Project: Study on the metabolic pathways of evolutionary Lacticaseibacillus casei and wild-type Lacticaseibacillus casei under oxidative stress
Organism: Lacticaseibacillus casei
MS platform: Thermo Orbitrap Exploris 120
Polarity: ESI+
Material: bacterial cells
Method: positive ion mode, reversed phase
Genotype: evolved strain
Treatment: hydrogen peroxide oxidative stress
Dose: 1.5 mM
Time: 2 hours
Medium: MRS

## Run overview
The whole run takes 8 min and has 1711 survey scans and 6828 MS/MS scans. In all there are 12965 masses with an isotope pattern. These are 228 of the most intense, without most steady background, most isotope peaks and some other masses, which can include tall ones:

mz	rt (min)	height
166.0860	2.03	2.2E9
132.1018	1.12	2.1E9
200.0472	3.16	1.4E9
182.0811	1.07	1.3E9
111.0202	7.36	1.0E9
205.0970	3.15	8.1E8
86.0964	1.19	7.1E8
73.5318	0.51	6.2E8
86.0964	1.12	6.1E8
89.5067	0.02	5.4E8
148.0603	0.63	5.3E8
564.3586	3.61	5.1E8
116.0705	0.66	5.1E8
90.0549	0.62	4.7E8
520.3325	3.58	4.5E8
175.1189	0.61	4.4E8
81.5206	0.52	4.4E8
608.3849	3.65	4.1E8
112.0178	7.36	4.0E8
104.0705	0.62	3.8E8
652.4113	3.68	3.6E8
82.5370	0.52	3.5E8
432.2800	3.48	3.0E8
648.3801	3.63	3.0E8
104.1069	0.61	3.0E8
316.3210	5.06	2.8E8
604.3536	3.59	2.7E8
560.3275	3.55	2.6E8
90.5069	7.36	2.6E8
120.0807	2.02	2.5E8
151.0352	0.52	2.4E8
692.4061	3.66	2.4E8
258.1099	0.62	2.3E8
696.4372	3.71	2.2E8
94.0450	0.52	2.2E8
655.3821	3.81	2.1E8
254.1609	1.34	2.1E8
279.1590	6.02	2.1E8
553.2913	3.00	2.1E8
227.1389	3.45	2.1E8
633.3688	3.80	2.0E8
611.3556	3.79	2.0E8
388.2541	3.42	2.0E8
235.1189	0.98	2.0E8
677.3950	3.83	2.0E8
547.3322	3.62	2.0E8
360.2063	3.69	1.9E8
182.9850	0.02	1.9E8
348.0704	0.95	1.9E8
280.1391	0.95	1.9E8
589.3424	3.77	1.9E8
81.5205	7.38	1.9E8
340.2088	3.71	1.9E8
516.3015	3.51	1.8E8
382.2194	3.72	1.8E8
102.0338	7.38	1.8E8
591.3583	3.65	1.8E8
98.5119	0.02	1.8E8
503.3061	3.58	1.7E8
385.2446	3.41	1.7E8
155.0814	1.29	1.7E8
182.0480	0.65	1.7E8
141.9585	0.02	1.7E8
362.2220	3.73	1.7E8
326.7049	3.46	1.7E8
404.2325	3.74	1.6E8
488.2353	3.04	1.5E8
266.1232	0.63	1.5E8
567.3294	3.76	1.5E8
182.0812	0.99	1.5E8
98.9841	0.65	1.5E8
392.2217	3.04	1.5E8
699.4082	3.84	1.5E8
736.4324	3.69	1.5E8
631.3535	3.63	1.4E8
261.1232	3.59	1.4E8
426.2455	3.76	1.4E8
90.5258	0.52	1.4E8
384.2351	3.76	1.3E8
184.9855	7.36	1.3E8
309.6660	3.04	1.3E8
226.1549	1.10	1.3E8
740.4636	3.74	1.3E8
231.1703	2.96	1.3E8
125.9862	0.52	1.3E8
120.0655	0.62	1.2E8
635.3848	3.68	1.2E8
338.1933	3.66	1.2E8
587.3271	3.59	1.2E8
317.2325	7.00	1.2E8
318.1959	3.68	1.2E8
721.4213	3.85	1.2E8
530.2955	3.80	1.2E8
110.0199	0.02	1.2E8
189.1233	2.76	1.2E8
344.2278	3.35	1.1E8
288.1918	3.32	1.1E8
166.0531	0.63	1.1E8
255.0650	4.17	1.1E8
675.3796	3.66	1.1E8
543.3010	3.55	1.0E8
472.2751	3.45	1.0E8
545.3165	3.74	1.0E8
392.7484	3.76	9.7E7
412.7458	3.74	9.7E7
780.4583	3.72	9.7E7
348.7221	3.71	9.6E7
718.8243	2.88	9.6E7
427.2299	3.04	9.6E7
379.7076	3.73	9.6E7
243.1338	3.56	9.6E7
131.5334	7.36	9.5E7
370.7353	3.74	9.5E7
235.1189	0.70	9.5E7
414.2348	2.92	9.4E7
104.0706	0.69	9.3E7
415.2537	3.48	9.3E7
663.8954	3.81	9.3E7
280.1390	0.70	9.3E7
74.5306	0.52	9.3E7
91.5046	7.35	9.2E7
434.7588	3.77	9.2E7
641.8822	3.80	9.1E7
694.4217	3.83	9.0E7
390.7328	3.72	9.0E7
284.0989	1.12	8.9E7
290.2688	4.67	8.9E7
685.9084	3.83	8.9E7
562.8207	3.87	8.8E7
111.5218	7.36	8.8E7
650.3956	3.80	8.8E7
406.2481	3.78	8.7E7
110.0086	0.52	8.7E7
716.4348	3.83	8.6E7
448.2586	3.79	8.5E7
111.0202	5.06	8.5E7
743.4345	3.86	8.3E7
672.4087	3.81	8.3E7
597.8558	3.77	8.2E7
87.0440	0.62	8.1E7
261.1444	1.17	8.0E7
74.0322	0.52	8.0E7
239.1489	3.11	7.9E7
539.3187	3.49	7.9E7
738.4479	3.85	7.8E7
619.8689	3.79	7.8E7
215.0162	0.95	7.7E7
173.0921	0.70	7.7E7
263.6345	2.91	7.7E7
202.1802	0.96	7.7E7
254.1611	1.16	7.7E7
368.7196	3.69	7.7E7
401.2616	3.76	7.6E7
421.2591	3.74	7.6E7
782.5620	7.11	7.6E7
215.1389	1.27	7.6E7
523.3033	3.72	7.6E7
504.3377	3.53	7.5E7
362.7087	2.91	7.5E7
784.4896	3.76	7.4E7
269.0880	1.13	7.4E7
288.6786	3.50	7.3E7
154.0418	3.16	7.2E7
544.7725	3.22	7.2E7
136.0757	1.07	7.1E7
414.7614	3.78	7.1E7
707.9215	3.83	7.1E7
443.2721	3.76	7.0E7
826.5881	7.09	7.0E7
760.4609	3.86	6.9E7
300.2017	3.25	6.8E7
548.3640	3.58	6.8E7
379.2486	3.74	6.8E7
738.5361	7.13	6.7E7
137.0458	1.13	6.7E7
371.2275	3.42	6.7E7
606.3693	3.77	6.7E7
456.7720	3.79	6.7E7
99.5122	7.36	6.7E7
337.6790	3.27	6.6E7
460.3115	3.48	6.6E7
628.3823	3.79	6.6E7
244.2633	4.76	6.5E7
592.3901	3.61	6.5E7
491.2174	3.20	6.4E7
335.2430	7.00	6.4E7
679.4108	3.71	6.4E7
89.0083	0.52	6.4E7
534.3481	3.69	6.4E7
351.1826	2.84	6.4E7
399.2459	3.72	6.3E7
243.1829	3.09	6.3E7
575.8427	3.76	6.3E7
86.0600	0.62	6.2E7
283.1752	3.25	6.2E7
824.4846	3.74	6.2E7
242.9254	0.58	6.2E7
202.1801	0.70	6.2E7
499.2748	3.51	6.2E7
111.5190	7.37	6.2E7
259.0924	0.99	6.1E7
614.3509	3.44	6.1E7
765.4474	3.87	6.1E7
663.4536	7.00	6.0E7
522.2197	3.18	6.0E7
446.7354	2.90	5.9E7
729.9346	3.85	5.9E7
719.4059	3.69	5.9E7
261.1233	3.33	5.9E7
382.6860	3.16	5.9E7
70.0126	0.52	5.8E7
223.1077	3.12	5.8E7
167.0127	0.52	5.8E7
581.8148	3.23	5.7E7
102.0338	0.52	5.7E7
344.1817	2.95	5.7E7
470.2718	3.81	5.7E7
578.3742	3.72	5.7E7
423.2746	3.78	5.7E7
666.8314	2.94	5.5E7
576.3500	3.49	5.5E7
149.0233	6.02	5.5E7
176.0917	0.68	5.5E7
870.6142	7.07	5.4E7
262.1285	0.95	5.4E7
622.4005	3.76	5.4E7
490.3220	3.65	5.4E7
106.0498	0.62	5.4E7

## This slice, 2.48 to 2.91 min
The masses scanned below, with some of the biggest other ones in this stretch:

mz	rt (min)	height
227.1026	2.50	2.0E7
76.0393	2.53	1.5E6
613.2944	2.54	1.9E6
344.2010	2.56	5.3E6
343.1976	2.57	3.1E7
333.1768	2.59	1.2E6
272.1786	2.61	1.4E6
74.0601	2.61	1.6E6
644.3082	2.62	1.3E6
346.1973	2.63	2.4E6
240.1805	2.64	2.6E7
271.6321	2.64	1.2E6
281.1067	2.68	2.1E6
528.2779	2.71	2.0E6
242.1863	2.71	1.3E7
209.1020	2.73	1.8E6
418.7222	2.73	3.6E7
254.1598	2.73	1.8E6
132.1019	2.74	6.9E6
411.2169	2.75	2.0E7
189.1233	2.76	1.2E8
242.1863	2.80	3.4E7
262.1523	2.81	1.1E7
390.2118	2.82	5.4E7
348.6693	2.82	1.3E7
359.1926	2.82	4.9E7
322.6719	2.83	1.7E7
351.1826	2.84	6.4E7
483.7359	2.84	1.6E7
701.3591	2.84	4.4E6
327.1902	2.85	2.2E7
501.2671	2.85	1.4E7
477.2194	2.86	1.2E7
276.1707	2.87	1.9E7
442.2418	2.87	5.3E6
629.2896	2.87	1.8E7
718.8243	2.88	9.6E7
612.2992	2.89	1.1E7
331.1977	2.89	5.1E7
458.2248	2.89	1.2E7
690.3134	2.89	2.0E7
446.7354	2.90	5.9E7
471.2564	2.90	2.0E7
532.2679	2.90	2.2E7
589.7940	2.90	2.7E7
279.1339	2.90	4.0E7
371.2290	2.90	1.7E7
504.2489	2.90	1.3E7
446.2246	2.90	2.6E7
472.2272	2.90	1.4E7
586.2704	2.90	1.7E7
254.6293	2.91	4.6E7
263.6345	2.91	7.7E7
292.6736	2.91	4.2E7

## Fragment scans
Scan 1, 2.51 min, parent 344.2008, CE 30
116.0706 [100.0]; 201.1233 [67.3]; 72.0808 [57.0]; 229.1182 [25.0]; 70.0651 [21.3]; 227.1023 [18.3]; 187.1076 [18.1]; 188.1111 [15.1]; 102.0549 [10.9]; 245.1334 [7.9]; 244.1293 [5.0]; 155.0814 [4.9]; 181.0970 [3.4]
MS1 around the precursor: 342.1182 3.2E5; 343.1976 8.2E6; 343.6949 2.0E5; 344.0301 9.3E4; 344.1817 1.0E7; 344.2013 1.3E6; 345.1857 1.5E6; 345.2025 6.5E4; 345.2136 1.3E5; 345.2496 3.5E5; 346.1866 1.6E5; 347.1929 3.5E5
C15H27N4O5+; most likely C15H26N4O5 as [M+H]+. No structure assigned. Estimated probability 0.93. Class: Polypeptides. What was isolated is the M+1 isotope of that ion. The spectrum may be mixed.

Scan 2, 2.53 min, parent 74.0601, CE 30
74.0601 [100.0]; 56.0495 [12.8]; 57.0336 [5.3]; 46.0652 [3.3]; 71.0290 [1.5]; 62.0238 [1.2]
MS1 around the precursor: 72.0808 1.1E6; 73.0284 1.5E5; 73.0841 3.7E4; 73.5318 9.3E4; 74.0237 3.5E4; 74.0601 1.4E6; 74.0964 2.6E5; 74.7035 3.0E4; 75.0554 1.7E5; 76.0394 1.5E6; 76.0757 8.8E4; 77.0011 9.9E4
C3H8NO+; most likely C3H7NO as [M+H]+. No structure assigned. Estimated probability 0.88.
Assigned peaks:
  46.0652: C2H8N+ (CO lost)
  56.0495: C3H6N+ (H2O lost)
  57.0336: C3H5O+ (NH3 lost)
  74.0601: C3H8NO+ (precursor)
Possible structures for C3H7NO [M+H]+ (probability):
  Aminoacetone, CC(=O)CN: 22%
  Propanamide, CCC(N)=O: 9%
  2-aminoprop-2-en-1-ol, C=C(N)CO: 3%
  other: 66%

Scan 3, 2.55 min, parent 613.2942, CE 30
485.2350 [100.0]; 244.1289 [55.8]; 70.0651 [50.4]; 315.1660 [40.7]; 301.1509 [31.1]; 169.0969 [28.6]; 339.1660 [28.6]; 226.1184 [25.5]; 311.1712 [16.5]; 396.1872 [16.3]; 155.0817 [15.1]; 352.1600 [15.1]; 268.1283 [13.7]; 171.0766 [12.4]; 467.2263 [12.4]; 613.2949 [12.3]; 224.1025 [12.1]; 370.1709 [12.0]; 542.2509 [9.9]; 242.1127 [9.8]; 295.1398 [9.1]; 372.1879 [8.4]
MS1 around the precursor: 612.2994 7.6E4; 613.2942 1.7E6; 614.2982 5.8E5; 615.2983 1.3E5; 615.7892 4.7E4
Ion formula probably C25H41N8O10+. Estimated probability 0.63.
Assigned peaks:
  70.0651: C4H8N+
  155.0817: C7H11N2O2+
  169.0969: C8H13N2O2+
  171.0766: C7H11N2O3+
  224.1025: C10H14N3O3+
  226.1184: C10H16N3O3+
  242.1127: C10H16N3O4+
  244.1289: C10H18N3O4+
  268.1283: C12H18N3O4+
  295.1398: C13H19N4O4+
  311.1712: C14H23N4O4+
  315.1660: C13H23N4O5+
  339.1660: C15H23N4O5+
  352.1600: C14H26NO9+
  372.1879: C15H26N5O6+
  485.2350: C20H33N6O8+
  613.2949: C25H41N8O10+ (precursor)

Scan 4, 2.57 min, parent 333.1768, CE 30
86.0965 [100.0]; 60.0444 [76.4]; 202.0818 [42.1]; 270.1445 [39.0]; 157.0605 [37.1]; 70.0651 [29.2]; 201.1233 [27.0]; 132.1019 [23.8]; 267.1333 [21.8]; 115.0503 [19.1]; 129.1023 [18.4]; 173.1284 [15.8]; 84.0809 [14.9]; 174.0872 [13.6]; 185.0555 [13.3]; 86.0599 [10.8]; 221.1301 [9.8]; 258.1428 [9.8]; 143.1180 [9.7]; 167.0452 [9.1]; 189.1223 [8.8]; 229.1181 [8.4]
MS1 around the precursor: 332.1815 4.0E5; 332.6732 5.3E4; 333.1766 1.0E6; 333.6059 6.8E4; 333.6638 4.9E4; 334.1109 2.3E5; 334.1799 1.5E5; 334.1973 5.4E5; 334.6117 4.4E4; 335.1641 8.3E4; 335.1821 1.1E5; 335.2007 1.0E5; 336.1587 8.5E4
Tentatively Ser-Asn-Ile, CCC(C)C(NC(=O)C(CC(N)=O)NC(=O)C(N)CO)C(=O)O or a related isomer (C13H24N4O6, [M+H]+). Estimated probability 0.51.
Assigned peaks:
  60.0444: C2H6NO+
  70.0651: C4H8N+
  84.0809: C5H10N+
  86.0599: C4H8NO+
  86.0965: C5H12N+
  115.0503: C4H7N2O2+
  129.1023: C6H13N2O+
  132.1019: C6H14NO2+
  143.1180: C7H15N2O+
  157.0605: C6H9N2O3+
  167.0452: C7H7N2O3+
  173.1284: C8H17N2O2+
  174.0872: C6H12N3O3+
  185.0555: C7H9N2O4+
  201.1233: C9H17N2O3+
  202.0818: C7H12N3O4+
  229.1181: C10H17N2O4+
  270.1445: C12H20N3O4+ (CH5NO2 lost)
Possible structures for C13H24N4O6 [M+H]+ (probability):
  Ser-Asn-Ile, CCC(C)C(NC(=O)C(CC(N)=O)NC(=O)C(N)CO)C(=O)O: 19%
  Ser-Asn-Leu, CC(C)CC(NC(=O)C(CC(N)=O)NC(=O)C(N)CO)C(=O)O: 4%
  other: 77%

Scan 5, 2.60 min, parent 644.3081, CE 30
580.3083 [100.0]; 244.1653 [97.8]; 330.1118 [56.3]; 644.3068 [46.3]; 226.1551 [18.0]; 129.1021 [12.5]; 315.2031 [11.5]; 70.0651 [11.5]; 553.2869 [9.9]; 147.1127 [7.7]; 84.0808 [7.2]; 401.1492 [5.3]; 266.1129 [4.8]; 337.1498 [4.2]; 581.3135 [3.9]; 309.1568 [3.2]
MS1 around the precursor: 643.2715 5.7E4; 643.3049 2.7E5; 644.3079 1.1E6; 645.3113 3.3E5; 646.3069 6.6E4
Ion formula probably C27H46N7O9S+. Estimated probability 0.68.
Assigned peaks:
  70.0651: C4H8N+
  84.0808: C5H10N+
  129.1021: C6H13N2O+
  147.1127: C6H15N2O2+
  226.1551: C11H20N3O2+
  244.1653: C11H22N3O3+
  266.1129: C12H16N3O4+
  315.2031: C14H27N4O4+
  401.1492: C16H25N4O6S+
  553.2869: C26H41N4O9+ (CH5N3S lost)
  580.3083: C26H42N7O8+ (CH4OS lost)
  644.3068: C27H46N7O9S+ (precursor)

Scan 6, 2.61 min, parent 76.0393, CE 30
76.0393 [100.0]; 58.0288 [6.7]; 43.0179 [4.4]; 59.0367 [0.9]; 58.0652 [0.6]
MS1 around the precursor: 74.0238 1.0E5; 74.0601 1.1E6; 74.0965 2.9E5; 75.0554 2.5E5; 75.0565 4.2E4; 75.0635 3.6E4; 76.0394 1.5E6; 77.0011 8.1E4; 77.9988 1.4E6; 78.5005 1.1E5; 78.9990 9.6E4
[M+H]+ of C2H5NO2; best candidate, uncertain: Acetohydroxamic acid, CC(=O)NO. Estimated probability 0.54. Class: Carboxylic acids and derivatives.
Assigned peaks:
  58.0288: C2H4NO+ (H2O lost)
  76.0393: C2H6NO2+ (precursor)
Possible structures for C2H5NO2 [M+H]+ (probability):
  Acetohydroxamic acid, CC(=O)NO: 54%
  Glycine, NCC(=O)O: 6%
  other: 40%

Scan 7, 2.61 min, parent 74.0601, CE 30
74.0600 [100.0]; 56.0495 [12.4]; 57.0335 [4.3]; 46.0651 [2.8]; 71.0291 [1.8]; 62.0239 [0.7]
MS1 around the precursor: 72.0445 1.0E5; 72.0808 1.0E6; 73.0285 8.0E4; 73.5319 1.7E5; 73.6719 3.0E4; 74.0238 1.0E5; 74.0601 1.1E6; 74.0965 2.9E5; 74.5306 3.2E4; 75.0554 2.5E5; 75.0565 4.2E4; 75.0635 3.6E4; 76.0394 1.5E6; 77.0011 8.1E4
C3H8NO+; most likely C3H7NO as [M+H]+. No structure assigned. Estimated probability 0.96.
Assigned peaks:
  46.0651: C2H8N+ (CO lost)
  56.0495: C3H6N+ (H2O lost)
  57.0335: C3H5O+ (NH3 lost)
  74.0600: C3H8NO+ (precursor)
Possible structures for C3H7NO [M+H]+ (probability):
  Aminoacetone, CC(=O)CN: 35%
  Propanamide, CCC(N)=O: 4%
  3-Aminopropanal, NCCC=O: 3%
  other: 58%

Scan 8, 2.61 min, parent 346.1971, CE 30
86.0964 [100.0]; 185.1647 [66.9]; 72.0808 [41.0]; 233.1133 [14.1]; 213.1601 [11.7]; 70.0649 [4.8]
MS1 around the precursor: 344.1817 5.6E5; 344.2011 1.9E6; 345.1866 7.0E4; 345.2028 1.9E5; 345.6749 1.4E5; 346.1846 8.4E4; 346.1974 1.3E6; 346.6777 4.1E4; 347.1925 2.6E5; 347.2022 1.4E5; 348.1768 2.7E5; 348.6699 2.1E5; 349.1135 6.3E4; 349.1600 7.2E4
C15H28N3O6+; most likely C15H27N3O6 as [M+H]+. No structure assigned. Estimated probability 0.97. Class: Polypeptides.
Assigned peaks:
  70.0649: C4H8N+
  72.0808: C4H10N+
  86.0964: C5H12N+
  185.1647: C10H21N2O+
  213.1601: C11H21N2O2+
  233.1133: C9H17N2O5+

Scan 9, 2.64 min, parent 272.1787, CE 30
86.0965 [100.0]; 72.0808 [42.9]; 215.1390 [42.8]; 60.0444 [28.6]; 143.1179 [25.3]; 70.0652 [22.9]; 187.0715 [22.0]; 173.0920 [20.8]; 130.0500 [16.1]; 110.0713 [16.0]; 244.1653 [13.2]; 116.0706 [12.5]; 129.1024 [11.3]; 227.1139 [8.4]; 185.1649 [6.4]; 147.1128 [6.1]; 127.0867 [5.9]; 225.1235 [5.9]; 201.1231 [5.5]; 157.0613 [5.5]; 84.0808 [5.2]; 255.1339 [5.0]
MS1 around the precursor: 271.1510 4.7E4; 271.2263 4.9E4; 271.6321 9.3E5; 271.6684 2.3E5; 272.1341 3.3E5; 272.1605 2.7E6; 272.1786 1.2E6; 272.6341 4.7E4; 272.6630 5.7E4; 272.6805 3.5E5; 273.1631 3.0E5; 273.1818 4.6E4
Small ions: 143.1179 C7H15N2O+, 129.1024 C6H13N2O+, 127.0867 C6H11N2O+, 110.0713 C5H8N3+, 86.0965 C5H12N+, 84.0808 C5H10N+, 72.0808 C4H10N+, 70.0652 C4H8N+, 60.0444 C2H6NO+. Possible markers: 110.0713 (histidine immonium), 86.0965 (leucine or isoleucine immonium), 70.0652 (proline immonium). The spectrum may be mixed.

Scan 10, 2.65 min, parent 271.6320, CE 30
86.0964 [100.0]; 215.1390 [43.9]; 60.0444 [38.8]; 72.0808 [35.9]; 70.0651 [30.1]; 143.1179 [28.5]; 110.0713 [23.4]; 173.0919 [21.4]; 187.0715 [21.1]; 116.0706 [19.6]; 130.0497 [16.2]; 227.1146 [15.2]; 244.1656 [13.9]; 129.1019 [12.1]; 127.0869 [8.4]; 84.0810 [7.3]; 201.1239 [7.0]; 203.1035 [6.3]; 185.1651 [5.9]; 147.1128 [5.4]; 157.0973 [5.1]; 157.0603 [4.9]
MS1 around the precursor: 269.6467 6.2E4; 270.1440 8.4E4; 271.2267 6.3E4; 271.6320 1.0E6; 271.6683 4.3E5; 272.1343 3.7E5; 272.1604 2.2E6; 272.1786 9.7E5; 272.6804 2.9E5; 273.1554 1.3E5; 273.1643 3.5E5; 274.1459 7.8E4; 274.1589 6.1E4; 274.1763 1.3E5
Small ions: 70.0651 C4H8N+, 60.0444 C2H6NO+. Possible markers: 70.0651 (proline immonium). The spectrum may be mixed.

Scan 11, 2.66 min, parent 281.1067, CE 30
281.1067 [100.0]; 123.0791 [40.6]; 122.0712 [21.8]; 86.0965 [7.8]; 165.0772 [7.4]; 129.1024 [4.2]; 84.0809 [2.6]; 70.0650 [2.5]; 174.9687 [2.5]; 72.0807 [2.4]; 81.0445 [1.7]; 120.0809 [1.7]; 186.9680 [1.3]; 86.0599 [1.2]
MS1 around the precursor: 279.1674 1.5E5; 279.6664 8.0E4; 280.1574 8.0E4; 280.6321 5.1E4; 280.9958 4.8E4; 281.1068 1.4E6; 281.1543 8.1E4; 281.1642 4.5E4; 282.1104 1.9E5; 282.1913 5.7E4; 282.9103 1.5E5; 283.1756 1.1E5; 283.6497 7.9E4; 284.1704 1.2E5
Ion formula probably C12H17N4O2S+. Estimated probability 0.81.
Assigned peaks:
  70.0650: C4H8N+
  72.0807: C4H10N+
  81.0445: C4H5N2+
  84.0809: C5H10N+
  86.0965: C5H12N+
  120.0809: C8H10N+
  122.0712: C6H8N3+
  123.0791: C6H9N3+•
  129.1024: C6H13N2O+
  165.0772: C7H9N4O+
  281.1067: C12H17N4O2S+ (precursor)

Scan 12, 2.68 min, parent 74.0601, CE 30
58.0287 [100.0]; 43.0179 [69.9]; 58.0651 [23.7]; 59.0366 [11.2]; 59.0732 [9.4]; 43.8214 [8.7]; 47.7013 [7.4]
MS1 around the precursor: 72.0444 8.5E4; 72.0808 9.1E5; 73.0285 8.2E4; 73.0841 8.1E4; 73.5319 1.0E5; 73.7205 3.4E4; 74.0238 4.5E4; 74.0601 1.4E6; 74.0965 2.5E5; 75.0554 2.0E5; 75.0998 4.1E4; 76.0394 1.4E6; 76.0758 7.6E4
Tentatively N-Methylacetamide, CNC(C)=O or a related isomer (C3H7NO, [M+H]+). Estimated probability 0.51. Class: Carboxylic acids and derivatives.
Assigned peaks:
  43.0179: C2H3O+ (CH5N lost)
  58.0287: C2H4NO+ (CH4 lost)
Possible structures for C3H7NO [M+H]+ (probability):
  N-Methylacetamide, CNC(C)=O: 46%
  other: 54%

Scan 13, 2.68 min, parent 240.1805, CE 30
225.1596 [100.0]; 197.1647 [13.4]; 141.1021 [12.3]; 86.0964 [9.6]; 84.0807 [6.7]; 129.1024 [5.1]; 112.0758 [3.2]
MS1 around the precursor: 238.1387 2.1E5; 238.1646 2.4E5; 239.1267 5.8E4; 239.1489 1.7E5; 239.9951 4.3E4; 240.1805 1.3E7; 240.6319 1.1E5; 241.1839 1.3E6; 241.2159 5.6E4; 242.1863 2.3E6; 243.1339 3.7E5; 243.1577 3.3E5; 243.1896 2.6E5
Ion formula probably C10H26NO5+. This scan alone may not settle the call. Some main peaks are unassigned, so the spectrum may be mixed.

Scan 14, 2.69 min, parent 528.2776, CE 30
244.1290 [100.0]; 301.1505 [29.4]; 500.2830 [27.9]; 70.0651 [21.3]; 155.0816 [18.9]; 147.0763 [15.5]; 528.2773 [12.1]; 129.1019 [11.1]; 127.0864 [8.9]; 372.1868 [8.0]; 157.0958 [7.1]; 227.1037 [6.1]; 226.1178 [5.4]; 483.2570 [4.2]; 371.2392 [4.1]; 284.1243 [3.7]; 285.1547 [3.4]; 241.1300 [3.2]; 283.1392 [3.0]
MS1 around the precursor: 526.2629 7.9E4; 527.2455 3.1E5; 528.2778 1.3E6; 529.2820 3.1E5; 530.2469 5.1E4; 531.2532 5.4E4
C22H38N7O8+; most likely C22H37N7O8 as [M+H]+. No structure assigned. Estimated probability 0.78.
Assigned peaks:
  70.0651: C4H8N+
  127.0864: C6H11N2O+
  129.1019: C6H13N2O+
  147.0763: C5H11N2O3+
  155.0816: C7H11N2O2+
  226.1178: C10H16N3O3+
  227.1037: C11H11N6+
  244.1290: C10H18N3O4+
  301.1505: C12H21N4O5+
  372.1868: C15H26N5O6+
  483.2570: C21H35N6O7+ (CH3NO lost)
  500.2830: C21H38N7O7+ (CO lost)
  528.2773: C22H38N7O8+ (precursor)

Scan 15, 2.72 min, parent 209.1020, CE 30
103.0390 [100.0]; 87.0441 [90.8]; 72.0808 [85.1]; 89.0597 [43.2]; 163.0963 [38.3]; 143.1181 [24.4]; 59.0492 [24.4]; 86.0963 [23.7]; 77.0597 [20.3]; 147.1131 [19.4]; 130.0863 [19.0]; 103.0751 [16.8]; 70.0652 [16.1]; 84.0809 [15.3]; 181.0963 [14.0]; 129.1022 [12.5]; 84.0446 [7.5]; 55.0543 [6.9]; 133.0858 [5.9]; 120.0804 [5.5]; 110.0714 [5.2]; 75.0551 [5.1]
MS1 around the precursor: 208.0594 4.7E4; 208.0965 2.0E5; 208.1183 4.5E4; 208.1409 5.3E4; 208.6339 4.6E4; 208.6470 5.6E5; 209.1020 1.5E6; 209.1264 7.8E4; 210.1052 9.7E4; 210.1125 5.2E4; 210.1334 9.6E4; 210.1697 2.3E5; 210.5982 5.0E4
Neutral losses: CH2O2 to 163.0963, C5H8O4 to 77.0597. Small ions: 163.0963 C7H15O4+, 133.0858 C6H13O3+, 130.0863 C6H12NO2+, 129.1022 C6H13N2O+, 110.0714 C5H8N3+, 103.0751 C5H11O2+, 103.0390 C4H7O3+, 89.0597 C4H9O2+, 87.0441 C4H7O2+, 86.0963 C5H12N+, 84.0809 C5H10N+, 84.0446 C4H6NO+, 77.0597 C3H9O2+, 75.0551 C2H7N2O+, 72.0808 C4H10N+, 70.0652 C4H8N+, 59.0492 C3H7O+, 55.0543 C4H7+. Possible markers: 89.0597 (polyethylene glycol unit), 86.0963 (leucine or isoleucine immonium), 84.0809 (lysine or pipecolate immonium).

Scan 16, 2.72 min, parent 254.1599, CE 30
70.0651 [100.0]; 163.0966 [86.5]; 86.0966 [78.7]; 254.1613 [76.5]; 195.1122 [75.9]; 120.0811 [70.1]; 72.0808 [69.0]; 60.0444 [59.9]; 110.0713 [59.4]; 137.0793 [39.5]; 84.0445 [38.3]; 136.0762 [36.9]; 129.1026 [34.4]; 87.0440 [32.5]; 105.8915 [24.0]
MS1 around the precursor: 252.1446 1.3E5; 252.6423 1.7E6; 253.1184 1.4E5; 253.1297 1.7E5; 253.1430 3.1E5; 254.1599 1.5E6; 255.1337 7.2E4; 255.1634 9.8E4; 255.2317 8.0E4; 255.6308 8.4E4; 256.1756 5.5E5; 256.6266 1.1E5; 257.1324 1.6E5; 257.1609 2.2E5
Neutral losses: C3H9NO2 to 163.0966. Tentative formulas, best first: C10H24NO6+ 0.64. If C10H24NO6+: peaks explained: 163.0966 C7H15O4+, 136.0762 C8H10NO+, 120.0811 C8H10N+, 87.0440 C4H7O2+, 86.0966 C5H12N+, 84.0445 C4H6NO+, 72.0808 C4H10N+, 70.0651 C4H8N+, 60.0444 C2H6NO+.

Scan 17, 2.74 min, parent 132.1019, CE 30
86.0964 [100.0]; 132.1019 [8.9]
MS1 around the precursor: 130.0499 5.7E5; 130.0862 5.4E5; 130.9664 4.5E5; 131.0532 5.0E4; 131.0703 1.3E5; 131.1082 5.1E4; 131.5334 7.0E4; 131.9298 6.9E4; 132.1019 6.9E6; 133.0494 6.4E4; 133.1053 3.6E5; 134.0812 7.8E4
C6H14NO2+; most likely C6H13NO2 as [M+H]+. No structure assigned. Estimated probability 0.77. Class: Carboxylic acids and derivatives.
Assigned peaks:
  86.0964: C5H12N+ (CH2O2 lost)
  132.1019: C6H14NO2+ (precursor)
Possible structures for C6H13NO2 [M+H]+ (probability):
  Leucine, CC(C)CC(N)C(=O)O: 11%
  Isoleucine, CCC(C)C(N)C(=O)O: 4%
  other: 85%

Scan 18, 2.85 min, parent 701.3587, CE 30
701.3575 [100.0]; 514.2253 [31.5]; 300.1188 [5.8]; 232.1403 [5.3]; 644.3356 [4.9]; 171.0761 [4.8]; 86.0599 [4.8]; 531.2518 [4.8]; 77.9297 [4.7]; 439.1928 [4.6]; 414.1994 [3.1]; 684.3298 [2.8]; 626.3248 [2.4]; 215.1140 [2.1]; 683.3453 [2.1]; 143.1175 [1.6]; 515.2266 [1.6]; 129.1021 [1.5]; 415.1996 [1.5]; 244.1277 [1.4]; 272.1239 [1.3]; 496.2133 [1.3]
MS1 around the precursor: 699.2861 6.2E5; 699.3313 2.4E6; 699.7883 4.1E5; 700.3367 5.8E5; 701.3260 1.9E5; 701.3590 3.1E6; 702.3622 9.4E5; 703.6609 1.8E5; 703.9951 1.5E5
Small ions: 171.0761 C7H11N2O3+, 86.0599 C4H8NO+. Tentative formulas, best first: C34H47F2N8O6+ 0.47; C37H46FN8O5+ 0.47.

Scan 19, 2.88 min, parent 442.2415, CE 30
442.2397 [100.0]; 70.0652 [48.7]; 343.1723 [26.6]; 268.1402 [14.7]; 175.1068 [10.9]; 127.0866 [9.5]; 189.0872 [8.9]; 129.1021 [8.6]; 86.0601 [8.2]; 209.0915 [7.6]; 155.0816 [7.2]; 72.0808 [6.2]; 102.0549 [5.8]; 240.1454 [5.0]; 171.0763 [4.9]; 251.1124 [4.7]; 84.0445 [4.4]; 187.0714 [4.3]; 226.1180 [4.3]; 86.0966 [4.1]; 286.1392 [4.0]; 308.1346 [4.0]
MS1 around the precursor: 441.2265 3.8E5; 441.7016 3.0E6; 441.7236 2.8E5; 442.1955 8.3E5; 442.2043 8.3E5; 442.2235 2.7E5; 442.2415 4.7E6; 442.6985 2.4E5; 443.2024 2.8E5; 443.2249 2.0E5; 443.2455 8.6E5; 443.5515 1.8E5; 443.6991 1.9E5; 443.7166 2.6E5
Small ions: 171.0763 C7H11N2O3+, 155.0816 C7H11N2O2+, 129.1021 C6H13N2O+, 127.0866 C6H11N2O+, 102.0549 C4H8NO2+, 86.0966 C5H12N+, 86.0601 C4H8NO+, 84.0445 C4H6NO+, 72.0808 C4H10N+, 70.0652 C4H8N+. Possible markers: 70.0652 (proline immonium). The spectrum may be mixed.

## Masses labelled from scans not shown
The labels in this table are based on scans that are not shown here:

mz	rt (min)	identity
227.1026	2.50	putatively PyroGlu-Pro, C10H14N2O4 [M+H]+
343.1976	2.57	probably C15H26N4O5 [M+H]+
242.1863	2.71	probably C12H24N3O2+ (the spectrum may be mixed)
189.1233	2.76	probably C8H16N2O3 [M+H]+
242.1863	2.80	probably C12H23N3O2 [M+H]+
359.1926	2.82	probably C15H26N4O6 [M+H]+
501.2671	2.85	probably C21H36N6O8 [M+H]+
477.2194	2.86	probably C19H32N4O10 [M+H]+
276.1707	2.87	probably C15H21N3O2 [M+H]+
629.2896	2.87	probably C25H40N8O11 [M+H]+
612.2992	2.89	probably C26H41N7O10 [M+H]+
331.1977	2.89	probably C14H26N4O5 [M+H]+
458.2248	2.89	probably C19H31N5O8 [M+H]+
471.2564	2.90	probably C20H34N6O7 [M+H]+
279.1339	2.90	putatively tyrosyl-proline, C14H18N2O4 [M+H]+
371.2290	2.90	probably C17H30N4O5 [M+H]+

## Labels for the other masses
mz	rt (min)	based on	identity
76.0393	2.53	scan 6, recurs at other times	tentatively Acetohydroxamic acid, C2H5NO2 [M+H]+ (perhaps background, or a peak's tail)
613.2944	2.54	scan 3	tentatively C25H41N8O10+
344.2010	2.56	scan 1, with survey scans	probably an isotope peak of 343.1976
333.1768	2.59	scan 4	tentatively Ser-Asn-Ile or an isomer, C13H24N4O6 [M+H]+
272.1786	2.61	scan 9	no label
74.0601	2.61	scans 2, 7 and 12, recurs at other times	tentatively N-Methylacetamide or an isomer, C3H7NO [M+H]+ (perhaps background, or a peak's tail)
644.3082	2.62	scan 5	tentatively C27H46N7O9S+
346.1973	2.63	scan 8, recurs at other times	probably C15H27N3O6 [M+H]+ (perhaps background, or a peak's tail)
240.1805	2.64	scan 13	tentatively C10H26NO5+ (the spectrum may be mixed)
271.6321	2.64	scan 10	no label
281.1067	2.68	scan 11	tentatively C12H17N4O2S+
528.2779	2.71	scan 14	probably C22H37N7O8 [M+H]+
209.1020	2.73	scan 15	no label
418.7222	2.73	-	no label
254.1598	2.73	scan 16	no label
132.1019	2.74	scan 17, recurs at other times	probably C6H13NO2 [M+H]+ (perhaps background, or a peak's tail)
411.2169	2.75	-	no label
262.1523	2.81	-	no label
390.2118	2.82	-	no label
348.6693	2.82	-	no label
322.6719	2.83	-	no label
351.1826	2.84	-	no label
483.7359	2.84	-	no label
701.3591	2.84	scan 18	no label
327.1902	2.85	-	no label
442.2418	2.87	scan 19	no label
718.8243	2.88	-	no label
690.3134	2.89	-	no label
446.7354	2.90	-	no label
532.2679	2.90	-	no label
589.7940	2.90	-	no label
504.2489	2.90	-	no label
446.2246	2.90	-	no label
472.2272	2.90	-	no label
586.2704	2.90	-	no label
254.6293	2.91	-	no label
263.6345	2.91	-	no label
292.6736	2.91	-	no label